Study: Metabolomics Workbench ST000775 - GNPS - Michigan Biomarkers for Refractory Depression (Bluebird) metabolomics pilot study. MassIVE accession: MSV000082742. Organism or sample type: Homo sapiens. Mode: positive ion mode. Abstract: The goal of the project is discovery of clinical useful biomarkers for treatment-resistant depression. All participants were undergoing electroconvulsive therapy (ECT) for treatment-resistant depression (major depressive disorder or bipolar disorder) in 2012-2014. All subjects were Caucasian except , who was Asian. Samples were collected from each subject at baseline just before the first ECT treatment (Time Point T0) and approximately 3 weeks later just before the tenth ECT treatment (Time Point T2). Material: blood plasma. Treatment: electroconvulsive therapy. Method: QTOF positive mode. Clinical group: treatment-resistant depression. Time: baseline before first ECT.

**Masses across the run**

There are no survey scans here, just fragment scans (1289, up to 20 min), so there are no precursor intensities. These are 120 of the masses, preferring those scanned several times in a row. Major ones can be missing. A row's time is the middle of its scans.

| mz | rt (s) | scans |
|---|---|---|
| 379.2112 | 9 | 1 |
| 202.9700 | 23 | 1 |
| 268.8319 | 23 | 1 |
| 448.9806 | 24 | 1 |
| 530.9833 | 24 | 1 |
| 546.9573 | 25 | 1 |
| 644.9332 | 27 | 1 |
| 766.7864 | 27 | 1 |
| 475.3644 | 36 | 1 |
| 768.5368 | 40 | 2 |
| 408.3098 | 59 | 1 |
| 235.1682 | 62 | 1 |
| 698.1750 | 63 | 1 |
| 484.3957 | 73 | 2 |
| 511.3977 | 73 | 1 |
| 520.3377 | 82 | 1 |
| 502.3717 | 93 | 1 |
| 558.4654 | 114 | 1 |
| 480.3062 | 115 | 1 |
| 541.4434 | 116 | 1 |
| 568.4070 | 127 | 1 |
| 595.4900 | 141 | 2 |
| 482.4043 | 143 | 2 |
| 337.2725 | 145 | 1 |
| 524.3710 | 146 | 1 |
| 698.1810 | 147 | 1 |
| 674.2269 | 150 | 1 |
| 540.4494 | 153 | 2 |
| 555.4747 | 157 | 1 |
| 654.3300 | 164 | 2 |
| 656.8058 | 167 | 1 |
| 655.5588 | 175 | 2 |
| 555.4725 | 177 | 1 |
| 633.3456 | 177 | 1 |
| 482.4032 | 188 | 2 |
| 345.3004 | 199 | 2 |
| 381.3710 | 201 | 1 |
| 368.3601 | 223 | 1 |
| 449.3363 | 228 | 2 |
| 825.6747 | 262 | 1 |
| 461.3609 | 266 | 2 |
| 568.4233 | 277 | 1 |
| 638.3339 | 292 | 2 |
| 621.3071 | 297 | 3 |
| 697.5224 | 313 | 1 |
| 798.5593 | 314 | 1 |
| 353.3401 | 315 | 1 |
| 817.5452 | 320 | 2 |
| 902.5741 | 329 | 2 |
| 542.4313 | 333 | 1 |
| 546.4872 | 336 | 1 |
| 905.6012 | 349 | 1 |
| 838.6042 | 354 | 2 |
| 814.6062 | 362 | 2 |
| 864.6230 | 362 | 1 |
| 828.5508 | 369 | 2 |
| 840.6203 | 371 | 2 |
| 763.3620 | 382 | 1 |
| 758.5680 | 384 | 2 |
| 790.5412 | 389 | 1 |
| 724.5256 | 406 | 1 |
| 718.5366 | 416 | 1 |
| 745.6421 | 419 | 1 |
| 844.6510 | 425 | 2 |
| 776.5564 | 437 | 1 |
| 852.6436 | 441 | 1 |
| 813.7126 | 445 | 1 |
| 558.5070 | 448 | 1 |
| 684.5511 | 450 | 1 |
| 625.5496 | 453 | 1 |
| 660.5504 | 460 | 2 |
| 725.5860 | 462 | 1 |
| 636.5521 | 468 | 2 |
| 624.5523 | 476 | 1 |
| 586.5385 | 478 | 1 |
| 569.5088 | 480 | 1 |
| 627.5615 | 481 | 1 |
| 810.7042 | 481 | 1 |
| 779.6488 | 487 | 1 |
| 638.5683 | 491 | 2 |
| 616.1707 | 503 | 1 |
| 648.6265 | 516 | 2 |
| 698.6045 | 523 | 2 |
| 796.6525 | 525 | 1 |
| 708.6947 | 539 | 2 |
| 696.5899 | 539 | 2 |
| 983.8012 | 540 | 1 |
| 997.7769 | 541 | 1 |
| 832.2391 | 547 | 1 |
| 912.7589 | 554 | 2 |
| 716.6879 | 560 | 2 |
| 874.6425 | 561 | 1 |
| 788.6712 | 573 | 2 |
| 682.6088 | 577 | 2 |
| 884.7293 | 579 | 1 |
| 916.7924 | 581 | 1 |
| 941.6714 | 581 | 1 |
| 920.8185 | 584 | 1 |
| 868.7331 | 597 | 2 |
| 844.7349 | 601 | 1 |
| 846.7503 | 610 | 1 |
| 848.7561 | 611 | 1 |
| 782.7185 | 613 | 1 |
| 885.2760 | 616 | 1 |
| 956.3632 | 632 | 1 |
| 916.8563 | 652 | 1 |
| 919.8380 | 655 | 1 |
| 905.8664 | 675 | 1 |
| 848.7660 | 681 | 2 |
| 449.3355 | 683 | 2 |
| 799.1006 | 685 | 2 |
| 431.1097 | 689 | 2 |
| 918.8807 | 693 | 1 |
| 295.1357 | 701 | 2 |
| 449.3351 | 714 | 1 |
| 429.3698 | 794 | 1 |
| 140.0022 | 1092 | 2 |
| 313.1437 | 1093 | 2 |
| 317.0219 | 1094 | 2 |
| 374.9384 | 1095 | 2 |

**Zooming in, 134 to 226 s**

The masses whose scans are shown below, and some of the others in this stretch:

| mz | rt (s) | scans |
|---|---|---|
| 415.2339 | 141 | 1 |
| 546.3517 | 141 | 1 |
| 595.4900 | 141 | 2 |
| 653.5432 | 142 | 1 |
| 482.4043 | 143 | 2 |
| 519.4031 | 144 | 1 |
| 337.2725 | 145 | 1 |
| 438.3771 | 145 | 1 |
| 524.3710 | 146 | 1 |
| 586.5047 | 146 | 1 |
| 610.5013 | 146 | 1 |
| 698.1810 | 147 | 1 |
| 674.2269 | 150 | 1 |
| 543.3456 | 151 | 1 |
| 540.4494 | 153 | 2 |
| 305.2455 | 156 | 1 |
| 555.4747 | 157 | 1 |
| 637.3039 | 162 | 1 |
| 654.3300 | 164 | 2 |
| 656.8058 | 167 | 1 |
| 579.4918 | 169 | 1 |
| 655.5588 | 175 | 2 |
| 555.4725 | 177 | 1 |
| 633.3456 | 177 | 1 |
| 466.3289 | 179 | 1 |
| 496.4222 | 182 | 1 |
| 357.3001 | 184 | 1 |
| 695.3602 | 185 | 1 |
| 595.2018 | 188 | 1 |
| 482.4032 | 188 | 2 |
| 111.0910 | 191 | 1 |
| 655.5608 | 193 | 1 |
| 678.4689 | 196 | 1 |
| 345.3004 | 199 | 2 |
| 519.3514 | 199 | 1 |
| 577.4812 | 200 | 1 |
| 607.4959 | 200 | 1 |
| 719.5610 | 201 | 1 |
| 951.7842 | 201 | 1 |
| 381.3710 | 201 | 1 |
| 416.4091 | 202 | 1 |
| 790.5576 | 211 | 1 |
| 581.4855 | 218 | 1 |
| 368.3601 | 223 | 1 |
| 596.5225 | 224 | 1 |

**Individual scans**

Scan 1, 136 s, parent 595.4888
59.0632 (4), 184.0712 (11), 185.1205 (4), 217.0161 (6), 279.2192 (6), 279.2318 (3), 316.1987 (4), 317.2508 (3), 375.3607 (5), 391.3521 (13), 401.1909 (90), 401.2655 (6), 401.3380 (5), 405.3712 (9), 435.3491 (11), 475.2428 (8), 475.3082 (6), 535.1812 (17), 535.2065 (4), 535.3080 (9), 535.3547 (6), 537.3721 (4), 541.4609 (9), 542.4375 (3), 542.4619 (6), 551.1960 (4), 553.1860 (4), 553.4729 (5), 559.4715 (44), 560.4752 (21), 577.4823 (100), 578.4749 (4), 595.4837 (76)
Precursor loses H2O to 577.4823, 2 H2O to 559.4715.

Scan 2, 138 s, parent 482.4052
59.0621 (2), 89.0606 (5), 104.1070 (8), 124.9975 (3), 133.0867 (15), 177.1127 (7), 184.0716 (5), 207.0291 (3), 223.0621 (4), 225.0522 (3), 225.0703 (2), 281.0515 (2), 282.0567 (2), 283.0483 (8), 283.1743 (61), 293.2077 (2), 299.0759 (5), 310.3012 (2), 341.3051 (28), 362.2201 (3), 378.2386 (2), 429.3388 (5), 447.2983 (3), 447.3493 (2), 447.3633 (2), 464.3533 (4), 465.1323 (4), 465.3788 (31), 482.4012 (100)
Fragments with one fitting formula: 133.0867 C6H13O3+, 104.1070 C5H14NO+, 89.0606 C4H9O2+.

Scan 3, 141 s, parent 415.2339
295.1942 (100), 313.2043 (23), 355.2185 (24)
Formula candidates: C18H41O6P2+ 0.10.

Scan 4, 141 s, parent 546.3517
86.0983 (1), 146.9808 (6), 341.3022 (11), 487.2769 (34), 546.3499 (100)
Probably LPC 18:0, C26H54NO7P, as [M+Na]+. Estimated probability 0.74.
Peak assignments: 146.9808 = C2H5NaO4P+; 487.2769 = C23H45NaO7P+ loss of C3H9N; 546.3499 = precursor

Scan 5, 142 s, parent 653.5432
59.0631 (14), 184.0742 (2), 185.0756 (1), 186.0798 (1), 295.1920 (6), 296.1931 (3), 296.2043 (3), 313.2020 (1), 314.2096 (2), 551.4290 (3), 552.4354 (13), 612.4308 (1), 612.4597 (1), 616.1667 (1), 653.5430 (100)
Tentative composition C38H73N2O6+. Another ion of the same compound would help confirm this. Estimated probability 0.75.
Peak assignments: 186.0798 = C11H10N2O+•; 295.1920 = C17H27O4+; 313.2020 = C17H29O5+; 551.4290 = C33H59O6+; 552.4354 = C33H60O6+•; 653.5430 = precursor

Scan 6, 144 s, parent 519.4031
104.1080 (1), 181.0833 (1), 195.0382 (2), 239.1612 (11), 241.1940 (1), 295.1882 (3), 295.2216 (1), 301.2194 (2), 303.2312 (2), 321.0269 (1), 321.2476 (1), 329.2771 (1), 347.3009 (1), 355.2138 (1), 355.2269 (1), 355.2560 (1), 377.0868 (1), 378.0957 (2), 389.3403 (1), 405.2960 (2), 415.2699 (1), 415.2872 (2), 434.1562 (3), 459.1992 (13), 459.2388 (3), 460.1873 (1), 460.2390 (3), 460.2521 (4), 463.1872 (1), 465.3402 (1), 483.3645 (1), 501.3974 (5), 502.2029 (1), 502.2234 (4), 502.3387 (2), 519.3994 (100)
Precursor loses H2O to 501.3974. Fragments with one fitting formula: 104.1080 C5H14NO+.

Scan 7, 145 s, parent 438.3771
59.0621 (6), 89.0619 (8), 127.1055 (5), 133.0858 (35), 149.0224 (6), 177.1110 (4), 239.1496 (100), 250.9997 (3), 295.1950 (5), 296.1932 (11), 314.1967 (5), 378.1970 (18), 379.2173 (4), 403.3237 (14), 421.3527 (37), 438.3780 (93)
Likely formula C23H48O6 ([M+NH4]+, ion C23H52NO6+). This scan alone may not settle the call. Estimated probability 0.92.
Peak assignments: 239.1496 = C10H23O6+; 421.3527 = C23H49O6+ loss of NH3; 438.3780 = precursor

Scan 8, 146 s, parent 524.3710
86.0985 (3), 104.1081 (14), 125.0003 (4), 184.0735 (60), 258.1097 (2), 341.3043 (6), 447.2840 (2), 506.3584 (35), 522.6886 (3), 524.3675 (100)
Comes out with scan 4, and the two masses fit one molecule, C26H54NO7P, as [M+Na]+ there and [M+H]+ here. Level 3: LPC 18:0 | C26H54NO7P | [M+H]+.
Peak assignments: 104.1081 = C5H14NO+; 125.0003 = C2H6O4P+; 184.0735 = C5H15NO4P+; 258.1097 = C8H21NO6P+; 341.3043 = C21H41O3+; 506.3584 = C26H53NO6P+ loss of H2O; 524.3675 = precursor

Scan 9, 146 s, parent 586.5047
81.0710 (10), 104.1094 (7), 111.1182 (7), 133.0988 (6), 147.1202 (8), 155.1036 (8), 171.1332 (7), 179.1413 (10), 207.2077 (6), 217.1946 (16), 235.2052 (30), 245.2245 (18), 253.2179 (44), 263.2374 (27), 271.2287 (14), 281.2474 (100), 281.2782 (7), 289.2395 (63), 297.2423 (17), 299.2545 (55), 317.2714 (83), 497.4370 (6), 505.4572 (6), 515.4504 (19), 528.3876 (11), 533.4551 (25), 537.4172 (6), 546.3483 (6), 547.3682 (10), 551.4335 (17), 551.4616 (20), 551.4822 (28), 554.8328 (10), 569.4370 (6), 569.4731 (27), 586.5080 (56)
Composition C34H68NO6+; not identified further. Estimated probability 0.96.
Peak assignments: 81.0710 = C6H9+; 217.1946 = C16H25+; 235.2052 = C16H27O+; 253.2179 = C16H29O2+; 263.2374 = C18H31O+; 271.2287 = C16H31O3+; 281.2474 = C18H33O2+; 297.2423 = C18H33O3+; 317.2714 = C21H35NO+•; 497.4370 = C34H57O2+; 533.4551 = C34H61O4+ loss of 2 H2O + NH3; 586.5080 = precursor

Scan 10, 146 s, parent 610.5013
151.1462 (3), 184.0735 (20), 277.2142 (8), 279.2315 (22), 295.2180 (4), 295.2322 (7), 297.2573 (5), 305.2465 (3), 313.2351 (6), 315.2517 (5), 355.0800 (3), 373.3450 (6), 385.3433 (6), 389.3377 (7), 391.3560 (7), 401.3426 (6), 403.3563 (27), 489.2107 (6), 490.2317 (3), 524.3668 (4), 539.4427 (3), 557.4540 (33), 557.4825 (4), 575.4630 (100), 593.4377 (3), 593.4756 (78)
Likely formula C36H64O6 ([M+NH4]+, ion C36H68NO6+). Estimated probability 0.96.
Peak assignments: 279.2315 = C18H31O2+; 297.2573 = C22H33+; 315.2517 = C18H35O4+; 373.3450 = C26H45O+; 391.3560 = C26H47O2+; 403.3563 = C27H47O2+; 557.4540 = C36H61O4+ loss of 2 H2O + NH3; 593.4756 = C36H65O6+ loss of NH3

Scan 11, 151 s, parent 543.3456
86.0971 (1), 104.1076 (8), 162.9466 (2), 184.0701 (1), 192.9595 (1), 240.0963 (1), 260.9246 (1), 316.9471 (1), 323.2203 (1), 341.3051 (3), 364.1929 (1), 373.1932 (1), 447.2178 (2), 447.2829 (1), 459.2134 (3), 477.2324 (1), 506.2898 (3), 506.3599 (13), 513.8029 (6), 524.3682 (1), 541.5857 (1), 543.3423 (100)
Fragments with one fitting formula: 104.1076 C5H14NO+, 86.0971 C5H12N+.

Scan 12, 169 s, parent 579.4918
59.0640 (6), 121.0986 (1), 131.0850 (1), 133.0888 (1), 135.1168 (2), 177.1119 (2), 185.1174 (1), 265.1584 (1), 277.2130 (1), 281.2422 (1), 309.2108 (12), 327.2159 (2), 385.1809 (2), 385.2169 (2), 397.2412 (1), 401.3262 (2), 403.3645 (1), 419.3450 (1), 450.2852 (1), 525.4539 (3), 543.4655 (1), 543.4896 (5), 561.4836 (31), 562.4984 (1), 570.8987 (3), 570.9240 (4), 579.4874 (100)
Precursor loses H2O to 561.4836. Fragments with one fitting formula: 135.1168 C10H15+.

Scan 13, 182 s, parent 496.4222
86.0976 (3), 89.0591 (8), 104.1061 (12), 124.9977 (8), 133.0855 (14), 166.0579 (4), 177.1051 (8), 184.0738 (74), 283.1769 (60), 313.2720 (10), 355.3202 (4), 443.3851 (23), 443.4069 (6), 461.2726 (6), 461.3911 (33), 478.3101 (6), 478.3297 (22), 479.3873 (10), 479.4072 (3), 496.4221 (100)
Fragments with one fitting formula: 104.1061 C5H14NO+, 89.0591 C4H9O2+.

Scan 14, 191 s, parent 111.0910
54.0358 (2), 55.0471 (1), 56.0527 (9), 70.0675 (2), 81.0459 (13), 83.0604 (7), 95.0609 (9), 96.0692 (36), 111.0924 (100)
Composition C6H11N2+; not identified further. Estimated probability 1.00. Class: Azoles.
Peak assignments: 83.0604 = C4H7N2+ loss of C2H4; 95.0609 = C5H7N2+ loss of CH4; 111.0924 = precursor

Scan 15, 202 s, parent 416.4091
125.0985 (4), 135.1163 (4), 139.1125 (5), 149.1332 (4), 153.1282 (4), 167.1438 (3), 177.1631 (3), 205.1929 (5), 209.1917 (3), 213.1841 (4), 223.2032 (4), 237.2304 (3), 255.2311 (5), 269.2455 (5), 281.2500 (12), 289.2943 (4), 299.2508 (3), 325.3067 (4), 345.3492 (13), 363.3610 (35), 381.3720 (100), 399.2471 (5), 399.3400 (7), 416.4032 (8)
Likely formula C25H50O3 ([M+NH4]+, ion C25H54NO3+). Estimated probability 0.95.
Candidates for C25H50O3 [M+NH4]+, with the chance of each: 17-hydroxypentacosanoic acid, CCCCCCCCC(O)CCCCCCCCCCCCCCCC(=O)O 0.07; 13-hydroxypentacosanoic acid, CCCCCCCCCCCCC(O)CCCCCCCCCCCC(=O)O (in silico) 0.07; 16-hydroxypentacosanoic acid, CCCCCCCCCC(O)CCCCCCCCCCCCCCC(=O)O 0.06; 18-hydroxypentacosanoic acid, CCCCCCCC(O)CCCCCCCCCCCCCCCCC(=O)O 0.05; 15-Hydroxy-pentacosanoic acid, CCCCCCCCCCC(O)CCCCCCCCCCCCCC(=O)O 0.05; none of these 0.70
Peak assignments: 135.1163 = C10H15+; 139.1125 = C9H15O+; 153.1282 = C10H17O+; 363.3610 = C25H47O+ loss of 2 H2O + NH3; 381.3720 = C25H49O2+ loss of H2O + NH3

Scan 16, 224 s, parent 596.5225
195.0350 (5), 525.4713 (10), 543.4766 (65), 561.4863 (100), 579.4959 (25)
Tentative composition C36H70NO5+. Estimated probability 0.76.
Peak assignments: 543.4766 = C36H63O3+ loss of 2 H2O + NH3; 561.4863 = C36H65O4+ loss of H2O + NH3; 579.4959 = C36H67O5+ loss of NH3

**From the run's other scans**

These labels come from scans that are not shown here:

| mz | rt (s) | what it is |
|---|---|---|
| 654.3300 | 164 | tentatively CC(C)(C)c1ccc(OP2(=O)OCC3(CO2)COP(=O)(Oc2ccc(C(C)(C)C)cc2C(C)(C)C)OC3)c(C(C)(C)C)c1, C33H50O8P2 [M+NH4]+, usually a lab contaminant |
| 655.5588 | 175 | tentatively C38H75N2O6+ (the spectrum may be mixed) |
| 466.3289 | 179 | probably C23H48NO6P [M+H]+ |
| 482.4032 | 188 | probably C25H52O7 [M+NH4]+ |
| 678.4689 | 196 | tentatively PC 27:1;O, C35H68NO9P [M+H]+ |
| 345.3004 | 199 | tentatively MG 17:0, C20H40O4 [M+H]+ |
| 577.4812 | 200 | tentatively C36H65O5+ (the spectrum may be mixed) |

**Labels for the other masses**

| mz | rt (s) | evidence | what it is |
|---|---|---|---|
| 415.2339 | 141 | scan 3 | unlabelled |
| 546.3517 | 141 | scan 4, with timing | probably [M+Na]+ of the molecule that gives 524.3710 (LPC 18:0) |
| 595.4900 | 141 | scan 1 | unlabelled |
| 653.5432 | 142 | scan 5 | tentatively C38H73N2O6+ |
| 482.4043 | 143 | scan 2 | unlabelled |
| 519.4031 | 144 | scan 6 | unlabelled |
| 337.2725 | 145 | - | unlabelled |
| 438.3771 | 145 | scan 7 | probably C23H48O6 [M+NH4]+ |
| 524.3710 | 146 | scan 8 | LPC 18:0, C26H54NO7P [M+H]+ |
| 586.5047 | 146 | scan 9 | C34H68NO6+ |
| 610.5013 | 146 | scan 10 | probably C36H64O6 [M+NH4]+ |
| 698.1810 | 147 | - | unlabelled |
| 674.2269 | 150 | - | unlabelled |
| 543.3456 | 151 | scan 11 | unlabelled |
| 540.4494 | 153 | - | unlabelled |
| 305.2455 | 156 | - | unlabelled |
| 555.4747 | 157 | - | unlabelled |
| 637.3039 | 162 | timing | probably [M+H]+ of the molecule that gives 654.3300 (C33H50O8P2), usually a lab contaminant |
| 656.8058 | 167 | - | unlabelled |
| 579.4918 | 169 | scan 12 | unlabelled |
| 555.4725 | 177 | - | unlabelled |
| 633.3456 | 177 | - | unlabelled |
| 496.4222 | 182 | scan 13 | unlabelled |
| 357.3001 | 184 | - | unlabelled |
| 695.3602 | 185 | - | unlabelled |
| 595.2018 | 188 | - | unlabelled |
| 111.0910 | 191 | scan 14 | C6H11N2+ |
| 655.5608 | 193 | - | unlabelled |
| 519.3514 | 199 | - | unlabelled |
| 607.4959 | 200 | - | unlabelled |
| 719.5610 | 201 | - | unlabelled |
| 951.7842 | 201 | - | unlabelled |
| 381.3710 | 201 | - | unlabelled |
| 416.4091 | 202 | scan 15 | probably C25H50O3 [M+NH4]+ |
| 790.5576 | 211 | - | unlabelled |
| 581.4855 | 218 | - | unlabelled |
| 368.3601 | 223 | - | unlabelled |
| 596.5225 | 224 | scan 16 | tentatively C36H70NO5+ |

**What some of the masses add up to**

- At 146 s, 2 masses probably come from one molecule, LPC 18:0 (C26H54NO7P): 524.3710 [M+H]+ and 546.3517 [M+Na]+.
- At 164 s, 2 masses probably come from one molecule, tentatively CC(C)(C)c1ccc(OP2(=O)OCC3(CO2)COP(=O)(Oc2ccc(C(C)(C)C)cc2C(C)(C)C)OC3)c(C(C)(C)C)c1 (C33H50O8P2), usually a lab contaminant: 654.3300 [M+NH4]+ and 637.3039 [M+H]+.